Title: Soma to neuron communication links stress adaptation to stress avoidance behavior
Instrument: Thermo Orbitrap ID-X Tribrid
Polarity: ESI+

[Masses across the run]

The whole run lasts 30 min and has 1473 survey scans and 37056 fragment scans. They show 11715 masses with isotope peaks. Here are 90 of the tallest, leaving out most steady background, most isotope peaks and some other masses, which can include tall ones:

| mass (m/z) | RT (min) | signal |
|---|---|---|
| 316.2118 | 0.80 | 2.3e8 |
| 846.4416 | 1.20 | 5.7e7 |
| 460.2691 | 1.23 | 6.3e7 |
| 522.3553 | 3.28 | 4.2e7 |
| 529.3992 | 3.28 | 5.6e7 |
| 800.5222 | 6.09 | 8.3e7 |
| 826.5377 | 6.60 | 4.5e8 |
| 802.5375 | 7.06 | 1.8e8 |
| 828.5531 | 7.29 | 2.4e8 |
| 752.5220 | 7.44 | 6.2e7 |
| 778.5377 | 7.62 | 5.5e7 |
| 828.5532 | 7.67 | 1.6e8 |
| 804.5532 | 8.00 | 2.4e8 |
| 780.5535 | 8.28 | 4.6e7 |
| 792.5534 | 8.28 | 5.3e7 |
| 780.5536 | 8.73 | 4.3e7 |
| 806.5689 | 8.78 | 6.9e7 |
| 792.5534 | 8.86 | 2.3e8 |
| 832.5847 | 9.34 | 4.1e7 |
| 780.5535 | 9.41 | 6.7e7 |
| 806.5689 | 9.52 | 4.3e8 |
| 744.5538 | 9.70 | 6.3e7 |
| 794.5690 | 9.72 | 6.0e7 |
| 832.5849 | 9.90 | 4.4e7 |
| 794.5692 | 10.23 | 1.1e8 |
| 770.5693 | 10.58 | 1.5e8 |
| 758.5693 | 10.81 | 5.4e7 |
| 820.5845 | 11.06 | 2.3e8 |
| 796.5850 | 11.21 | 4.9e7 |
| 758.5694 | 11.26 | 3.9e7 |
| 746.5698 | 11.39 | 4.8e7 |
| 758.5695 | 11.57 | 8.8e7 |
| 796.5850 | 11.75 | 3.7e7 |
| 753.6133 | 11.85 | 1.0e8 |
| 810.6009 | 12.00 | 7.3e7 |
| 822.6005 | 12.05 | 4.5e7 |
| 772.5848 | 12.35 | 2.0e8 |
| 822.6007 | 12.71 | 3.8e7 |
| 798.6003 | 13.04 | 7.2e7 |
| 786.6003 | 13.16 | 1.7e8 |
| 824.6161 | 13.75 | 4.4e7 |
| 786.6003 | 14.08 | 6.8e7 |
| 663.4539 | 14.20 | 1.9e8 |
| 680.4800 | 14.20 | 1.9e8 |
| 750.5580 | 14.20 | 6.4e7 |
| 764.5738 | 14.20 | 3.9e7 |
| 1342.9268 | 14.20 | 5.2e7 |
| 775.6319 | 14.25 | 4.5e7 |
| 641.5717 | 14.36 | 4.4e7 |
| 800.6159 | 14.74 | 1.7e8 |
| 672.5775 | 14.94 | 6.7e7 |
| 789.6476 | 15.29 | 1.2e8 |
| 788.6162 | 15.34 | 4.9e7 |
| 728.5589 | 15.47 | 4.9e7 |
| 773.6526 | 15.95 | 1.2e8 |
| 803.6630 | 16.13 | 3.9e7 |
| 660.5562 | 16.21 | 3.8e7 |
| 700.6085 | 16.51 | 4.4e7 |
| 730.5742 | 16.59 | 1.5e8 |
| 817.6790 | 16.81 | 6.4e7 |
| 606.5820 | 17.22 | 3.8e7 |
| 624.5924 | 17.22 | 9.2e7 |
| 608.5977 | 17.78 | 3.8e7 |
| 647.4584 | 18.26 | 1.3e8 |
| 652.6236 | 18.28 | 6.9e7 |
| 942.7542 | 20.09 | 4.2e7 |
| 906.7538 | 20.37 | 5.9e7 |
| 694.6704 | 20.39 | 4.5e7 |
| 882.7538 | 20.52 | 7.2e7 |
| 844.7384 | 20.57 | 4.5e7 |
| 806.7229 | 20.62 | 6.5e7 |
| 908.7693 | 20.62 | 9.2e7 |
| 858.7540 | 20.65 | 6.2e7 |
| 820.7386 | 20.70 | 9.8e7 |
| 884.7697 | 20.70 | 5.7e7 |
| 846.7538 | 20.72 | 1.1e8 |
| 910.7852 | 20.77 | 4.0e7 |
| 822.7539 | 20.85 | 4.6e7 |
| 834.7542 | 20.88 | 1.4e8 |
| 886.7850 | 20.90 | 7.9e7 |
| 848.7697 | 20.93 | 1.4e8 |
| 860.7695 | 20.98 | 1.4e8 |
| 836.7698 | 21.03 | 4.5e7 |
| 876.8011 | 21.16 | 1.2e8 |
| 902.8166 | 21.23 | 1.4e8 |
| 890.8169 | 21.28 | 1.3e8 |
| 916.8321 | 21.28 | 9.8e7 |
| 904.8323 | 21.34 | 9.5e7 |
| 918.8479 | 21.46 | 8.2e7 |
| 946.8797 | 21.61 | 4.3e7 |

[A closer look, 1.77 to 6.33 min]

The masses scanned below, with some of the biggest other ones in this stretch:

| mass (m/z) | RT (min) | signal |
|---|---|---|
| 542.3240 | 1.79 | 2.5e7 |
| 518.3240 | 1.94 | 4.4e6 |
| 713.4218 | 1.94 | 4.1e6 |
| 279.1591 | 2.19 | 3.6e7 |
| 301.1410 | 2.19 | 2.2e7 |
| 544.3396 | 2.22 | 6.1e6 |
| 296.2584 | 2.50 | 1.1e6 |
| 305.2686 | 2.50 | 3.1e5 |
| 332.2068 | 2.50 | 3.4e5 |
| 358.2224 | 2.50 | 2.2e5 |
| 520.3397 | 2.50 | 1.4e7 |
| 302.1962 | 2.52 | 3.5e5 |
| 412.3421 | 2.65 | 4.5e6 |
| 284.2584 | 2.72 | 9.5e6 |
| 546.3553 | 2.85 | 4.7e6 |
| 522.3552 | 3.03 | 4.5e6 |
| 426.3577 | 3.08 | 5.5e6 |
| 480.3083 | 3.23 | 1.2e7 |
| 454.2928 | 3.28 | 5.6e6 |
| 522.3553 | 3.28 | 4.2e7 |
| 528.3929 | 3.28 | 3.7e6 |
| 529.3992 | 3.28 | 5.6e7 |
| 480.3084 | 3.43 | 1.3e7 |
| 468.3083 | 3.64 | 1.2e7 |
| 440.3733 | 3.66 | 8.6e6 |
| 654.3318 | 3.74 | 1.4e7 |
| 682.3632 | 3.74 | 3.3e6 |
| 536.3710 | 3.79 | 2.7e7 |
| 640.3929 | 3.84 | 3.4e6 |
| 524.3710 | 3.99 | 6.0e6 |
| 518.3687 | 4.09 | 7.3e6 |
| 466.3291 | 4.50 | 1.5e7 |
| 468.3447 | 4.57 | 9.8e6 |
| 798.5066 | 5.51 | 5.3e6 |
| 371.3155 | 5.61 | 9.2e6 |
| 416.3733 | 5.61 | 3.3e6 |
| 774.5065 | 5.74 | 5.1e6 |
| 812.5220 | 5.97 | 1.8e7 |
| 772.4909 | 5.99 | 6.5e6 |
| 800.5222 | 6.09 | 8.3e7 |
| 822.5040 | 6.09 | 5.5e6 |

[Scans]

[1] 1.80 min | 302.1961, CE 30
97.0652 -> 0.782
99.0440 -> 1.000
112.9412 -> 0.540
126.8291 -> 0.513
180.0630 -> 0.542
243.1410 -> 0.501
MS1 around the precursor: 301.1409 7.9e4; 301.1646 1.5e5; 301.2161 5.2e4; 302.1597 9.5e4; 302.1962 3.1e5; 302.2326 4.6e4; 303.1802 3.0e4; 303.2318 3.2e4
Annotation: Fragments: 99.0440 C5H7O2+, 97.0652 C6H9O+. Ion formula probably C15H28NO5+.

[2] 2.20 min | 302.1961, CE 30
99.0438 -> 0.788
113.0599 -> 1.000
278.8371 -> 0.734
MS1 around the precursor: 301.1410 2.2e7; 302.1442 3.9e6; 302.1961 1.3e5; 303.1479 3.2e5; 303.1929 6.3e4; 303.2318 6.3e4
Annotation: Composition C15H28NO5+; not identified further. Estimated probability 0.97.

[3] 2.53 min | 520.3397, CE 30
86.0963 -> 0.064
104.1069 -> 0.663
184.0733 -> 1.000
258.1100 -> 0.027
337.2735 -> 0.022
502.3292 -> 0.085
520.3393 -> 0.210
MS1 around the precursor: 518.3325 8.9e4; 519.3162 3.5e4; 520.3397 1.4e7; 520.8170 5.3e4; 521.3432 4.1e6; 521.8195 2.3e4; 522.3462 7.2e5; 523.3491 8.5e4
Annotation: Assigned product ions: 502.3292 C26H49NO6P+, 184.0733 C5H15NO4P+, 104.1069 C5H14NO+. LPC 18:2, C26H50NO7P, [M+H]+; lysophosphatidylcholine by its class-specific fragments.

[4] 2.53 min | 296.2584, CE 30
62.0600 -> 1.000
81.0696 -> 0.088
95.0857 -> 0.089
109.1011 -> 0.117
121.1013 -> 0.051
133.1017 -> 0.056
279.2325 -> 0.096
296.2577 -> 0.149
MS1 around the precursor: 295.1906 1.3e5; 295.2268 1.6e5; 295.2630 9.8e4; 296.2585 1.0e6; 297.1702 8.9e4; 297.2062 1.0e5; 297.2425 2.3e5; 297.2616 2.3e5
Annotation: Assigned ions: 133.1017 C10H13+, 121.1013 C9H13+, 109.1011 C8H13+, 95.0857 C7H11+, 81.0696 C6H9+, 62.0600 C2H8NO+. Lipid: NAE 16:2 (C18H33NO2, [M+H]+).

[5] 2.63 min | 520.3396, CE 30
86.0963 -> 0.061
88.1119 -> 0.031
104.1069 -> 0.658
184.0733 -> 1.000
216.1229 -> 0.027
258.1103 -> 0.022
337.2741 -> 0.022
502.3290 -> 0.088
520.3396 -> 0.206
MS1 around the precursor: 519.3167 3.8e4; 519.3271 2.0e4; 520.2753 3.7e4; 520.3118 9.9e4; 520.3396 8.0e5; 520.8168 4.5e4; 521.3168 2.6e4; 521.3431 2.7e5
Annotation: Assigned ions: 502.3290 C26H49NO6P+, 184.0733 C5H15NO4P+, 104.1069 C5H14NO+, 86.0963 C5H12N+. Level 3: LPC 18:2 | C26H50NO7P | [M+H]+.

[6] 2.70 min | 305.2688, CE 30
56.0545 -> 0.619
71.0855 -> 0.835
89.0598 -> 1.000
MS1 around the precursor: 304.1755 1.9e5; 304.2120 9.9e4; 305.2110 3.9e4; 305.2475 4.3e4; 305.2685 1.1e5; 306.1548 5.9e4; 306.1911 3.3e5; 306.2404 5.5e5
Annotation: Composition C17H37O4+; not identified further. Estimated probability 0.92.
Candidates for C17H36O4 [M+H]+, with the chance of each:
- 2-[2-(2-undecoxyethoxy)ethoxy]ethanol, CCCCCCCCCCCOCCOCCOCCO (18%)
- 2-[2-[2-(8-methyldecoxy)ethoxy]ethoxy]ethanol, CCC(C)CCCCCCCOCCOCCOCCO (3%)
- something else (79%)

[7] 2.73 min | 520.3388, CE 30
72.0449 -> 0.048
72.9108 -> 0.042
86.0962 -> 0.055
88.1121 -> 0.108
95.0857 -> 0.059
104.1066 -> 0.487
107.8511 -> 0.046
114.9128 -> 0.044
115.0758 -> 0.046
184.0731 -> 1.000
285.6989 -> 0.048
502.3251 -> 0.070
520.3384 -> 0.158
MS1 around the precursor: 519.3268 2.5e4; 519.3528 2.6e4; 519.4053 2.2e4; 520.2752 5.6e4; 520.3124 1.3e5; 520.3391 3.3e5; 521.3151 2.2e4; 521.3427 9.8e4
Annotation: Peaks explained: 184.0731 C5H15NO4P+, 104.1066 C5H14NO+, 88.1121 C5H14N+. LPC 18:2, C26H50NO7P, [M+H]+; lysophosphatidylcholine by its class-specific fragments.

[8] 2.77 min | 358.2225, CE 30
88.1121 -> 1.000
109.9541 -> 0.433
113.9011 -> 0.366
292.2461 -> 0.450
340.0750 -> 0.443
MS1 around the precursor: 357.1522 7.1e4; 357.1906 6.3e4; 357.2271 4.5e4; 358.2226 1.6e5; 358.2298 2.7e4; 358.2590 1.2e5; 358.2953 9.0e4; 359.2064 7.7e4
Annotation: Ion formula probably C18H32NO6+. This ion alone may not settle the call. Some main peaks are unassigned, so the spectrum may be mixed. The spectrum may be mixed.

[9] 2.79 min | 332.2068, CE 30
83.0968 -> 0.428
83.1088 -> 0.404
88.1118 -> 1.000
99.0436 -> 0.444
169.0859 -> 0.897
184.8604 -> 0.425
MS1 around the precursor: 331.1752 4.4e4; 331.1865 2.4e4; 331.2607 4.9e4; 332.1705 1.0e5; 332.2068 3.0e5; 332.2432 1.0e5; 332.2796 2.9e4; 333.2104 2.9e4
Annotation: Ion formula probably C16H30NO6+. A better scan would help confirm this. Estimated probability 0.89.

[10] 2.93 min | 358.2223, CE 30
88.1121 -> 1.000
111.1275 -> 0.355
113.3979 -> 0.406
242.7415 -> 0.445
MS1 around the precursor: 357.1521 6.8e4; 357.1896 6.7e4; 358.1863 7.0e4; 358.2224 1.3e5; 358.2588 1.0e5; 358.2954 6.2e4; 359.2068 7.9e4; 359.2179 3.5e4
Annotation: Ion formula probably C18H32NO6+. This ion alone may not settle the call. Some main peaks are unassigned, so the spectrum may be mixed. The spectrum may be mixed.

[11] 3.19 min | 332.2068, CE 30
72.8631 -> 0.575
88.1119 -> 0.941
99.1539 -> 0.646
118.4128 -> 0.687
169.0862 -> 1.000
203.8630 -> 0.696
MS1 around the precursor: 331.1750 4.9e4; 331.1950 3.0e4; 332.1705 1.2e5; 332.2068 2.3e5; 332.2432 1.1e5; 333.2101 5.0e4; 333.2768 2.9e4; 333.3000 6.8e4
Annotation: Composition C16H30NO6+; not identified further. A better scan would help confirm this. Some main peaks are unassigned, so the spectrum may be mixed. The spectrum may be mixed.

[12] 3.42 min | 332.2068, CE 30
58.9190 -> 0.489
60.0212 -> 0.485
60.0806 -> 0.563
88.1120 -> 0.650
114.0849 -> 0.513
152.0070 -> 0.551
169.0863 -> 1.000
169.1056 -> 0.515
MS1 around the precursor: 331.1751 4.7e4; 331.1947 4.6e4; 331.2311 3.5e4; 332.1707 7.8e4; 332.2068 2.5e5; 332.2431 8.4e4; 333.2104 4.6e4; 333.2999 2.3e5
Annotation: Ion formula probably C16H30NO6+. A better scan would help confirm this. Estimated probability 0.88.

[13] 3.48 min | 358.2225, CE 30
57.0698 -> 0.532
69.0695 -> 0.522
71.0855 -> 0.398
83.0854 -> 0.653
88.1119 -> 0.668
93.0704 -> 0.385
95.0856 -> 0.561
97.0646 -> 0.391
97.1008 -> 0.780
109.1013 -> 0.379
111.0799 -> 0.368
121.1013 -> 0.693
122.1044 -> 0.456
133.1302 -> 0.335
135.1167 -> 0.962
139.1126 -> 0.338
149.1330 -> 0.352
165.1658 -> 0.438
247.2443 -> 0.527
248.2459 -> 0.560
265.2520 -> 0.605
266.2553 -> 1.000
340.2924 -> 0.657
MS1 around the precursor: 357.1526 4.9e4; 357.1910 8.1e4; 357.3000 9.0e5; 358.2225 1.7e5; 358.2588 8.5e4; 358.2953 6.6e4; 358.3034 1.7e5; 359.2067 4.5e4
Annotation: Ion formula probably C18H32NO6+. A better scan would help confirm this. Estimated probability 0.78. The spectrum may be mixed.

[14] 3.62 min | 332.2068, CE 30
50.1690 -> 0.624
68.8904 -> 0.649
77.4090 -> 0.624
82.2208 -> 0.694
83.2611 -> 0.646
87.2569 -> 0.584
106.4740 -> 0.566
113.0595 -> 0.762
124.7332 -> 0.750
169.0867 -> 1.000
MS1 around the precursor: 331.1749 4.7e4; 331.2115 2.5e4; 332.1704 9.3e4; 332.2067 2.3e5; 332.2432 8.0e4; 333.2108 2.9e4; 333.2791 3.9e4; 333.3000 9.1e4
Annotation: Ion formula probably C16H30NO6+. A better scan would help confirm this. Some main peaks are unassigned, so the spectrum may be mixed.

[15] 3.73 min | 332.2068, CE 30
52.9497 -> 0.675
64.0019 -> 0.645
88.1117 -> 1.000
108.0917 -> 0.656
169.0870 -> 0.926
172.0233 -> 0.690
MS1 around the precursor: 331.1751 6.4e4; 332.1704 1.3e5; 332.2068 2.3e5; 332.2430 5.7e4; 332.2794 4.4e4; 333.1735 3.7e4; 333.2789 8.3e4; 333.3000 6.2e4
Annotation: Ion formula probably C16H30NO6+. A better scan would help confirm this. Estimated probability 0.86. The spectrum may be mixed.

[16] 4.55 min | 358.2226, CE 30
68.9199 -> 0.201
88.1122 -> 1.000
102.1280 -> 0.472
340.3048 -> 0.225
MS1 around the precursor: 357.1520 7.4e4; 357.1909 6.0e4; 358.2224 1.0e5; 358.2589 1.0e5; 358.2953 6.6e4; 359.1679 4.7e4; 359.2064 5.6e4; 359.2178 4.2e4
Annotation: Ion formula probably C18H32NO6+. A better scan would help confirm this. Estimated probability 0.80. The spectrum may be mixed.

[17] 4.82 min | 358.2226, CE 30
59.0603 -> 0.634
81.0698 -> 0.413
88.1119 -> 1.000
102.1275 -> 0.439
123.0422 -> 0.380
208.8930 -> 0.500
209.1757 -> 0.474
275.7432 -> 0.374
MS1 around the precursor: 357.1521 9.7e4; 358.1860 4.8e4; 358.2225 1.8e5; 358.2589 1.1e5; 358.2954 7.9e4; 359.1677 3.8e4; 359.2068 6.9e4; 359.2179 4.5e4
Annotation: Ion formula probably C18H32NO6+. A better scan would help confirm this. The spectrum may be mixed.

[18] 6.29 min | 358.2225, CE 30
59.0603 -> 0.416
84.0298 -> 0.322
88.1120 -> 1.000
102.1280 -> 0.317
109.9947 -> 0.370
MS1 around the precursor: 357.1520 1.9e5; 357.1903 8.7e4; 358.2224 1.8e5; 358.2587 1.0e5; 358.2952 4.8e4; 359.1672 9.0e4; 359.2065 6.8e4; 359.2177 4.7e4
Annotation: Ion formula probably C18H32NO6+. A better scan would help confirm this. Estimated probability 0.75. The spectrum may be mixed.

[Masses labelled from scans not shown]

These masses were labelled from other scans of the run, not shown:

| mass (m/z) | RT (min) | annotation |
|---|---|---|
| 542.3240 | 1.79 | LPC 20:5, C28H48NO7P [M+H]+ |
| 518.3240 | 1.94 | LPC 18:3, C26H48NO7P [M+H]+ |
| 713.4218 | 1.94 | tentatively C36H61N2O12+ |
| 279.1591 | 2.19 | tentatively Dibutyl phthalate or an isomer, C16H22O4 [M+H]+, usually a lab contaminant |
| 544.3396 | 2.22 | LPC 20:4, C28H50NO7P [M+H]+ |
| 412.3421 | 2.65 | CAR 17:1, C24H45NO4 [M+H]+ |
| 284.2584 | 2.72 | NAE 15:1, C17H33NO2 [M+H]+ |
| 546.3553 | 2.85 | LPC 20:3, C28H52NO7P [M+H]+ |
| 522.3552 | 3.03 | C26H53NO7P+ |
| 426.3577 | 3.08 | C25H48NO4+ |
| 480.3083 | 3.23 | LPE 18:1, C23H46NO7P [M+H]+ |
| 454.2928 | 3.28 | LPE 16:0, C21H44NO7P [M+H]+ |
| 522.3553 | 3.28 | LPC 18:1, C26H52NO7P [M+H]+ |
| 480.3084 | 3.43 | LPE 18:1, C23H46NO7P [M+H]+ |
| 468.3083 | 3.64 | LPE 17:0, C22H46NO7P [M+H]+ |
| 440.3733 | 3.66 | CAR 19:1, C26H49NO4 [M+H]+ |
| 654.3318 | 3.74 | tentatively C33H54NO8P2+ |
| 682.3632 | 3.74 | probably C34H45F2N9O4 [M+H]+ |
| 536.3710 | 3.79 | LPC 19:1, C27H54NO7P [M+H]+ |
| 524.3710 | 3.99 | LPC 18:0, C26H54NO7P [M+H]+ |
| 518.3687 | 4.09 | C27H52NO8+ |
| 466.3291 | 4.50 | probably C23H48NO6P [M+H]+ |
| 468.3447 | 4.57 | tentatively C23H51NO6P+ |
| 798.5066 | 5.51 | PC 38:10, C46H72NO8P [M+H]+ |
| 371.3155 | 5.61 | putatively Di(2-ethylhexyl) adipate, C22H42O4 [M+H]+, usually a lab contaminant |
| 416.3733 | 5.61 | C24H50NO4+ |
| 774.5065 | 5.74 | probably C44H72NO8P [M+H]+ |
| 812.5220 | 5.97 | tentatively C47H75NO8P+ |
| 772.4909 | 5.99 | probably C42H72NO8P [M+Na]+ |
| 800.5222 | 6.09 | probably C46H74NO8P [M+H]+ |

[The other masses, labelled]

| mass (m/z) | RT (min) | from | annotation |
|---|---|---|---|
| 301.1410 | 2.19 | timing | probably [M+Na]+ of the molecule that gives 279.1591 (tentatively Dibutyl phthalate or an isomer), usually a lab contaminant |
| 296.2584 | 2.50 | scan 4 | NAE 16:2, C18H33NO2 [M+H]+ |
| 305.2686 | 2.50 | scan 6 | C17H37O4+ |
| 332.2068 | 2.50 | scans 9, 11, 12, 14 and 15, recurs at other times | tentatively C16H30NO6+ (perhaps background, or a peak's tail) |
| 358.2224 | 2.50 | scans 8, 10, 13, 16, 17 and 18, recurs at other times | tentatively C18H32NO6+ (the spectrum may be mixed) (perhaps background, or a peak's tail) |
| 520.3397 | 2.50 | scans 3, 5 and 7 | LPC 18:2, C26H50NO7P [M+H]+ |
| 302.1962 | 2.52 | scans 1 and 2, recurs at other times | tentatively C15H28NO5+ (perhaps background, or a peak's tail) |
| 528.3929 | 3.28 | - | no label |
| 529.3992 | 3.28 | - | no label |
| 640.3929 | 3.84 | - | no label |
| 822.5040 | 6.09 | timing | probably [M+Na]+ of the molecule that gives 800.5222 (C46H74NO8P) |

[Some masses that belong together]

- At 2.19 min, 2 masses probably come from one molecule, tentatively Dibutyl phthalate or an isomer (C16H22O4), usually a lab contaminant: 279.1591 [M+H]+ and 301.1410 [M+Na]+.
- At 6.09 min, 2 masses probably come from one molecule, C46H74NO8P: 800.5222 [M+H]+ and 822.5040 [M+Na]+.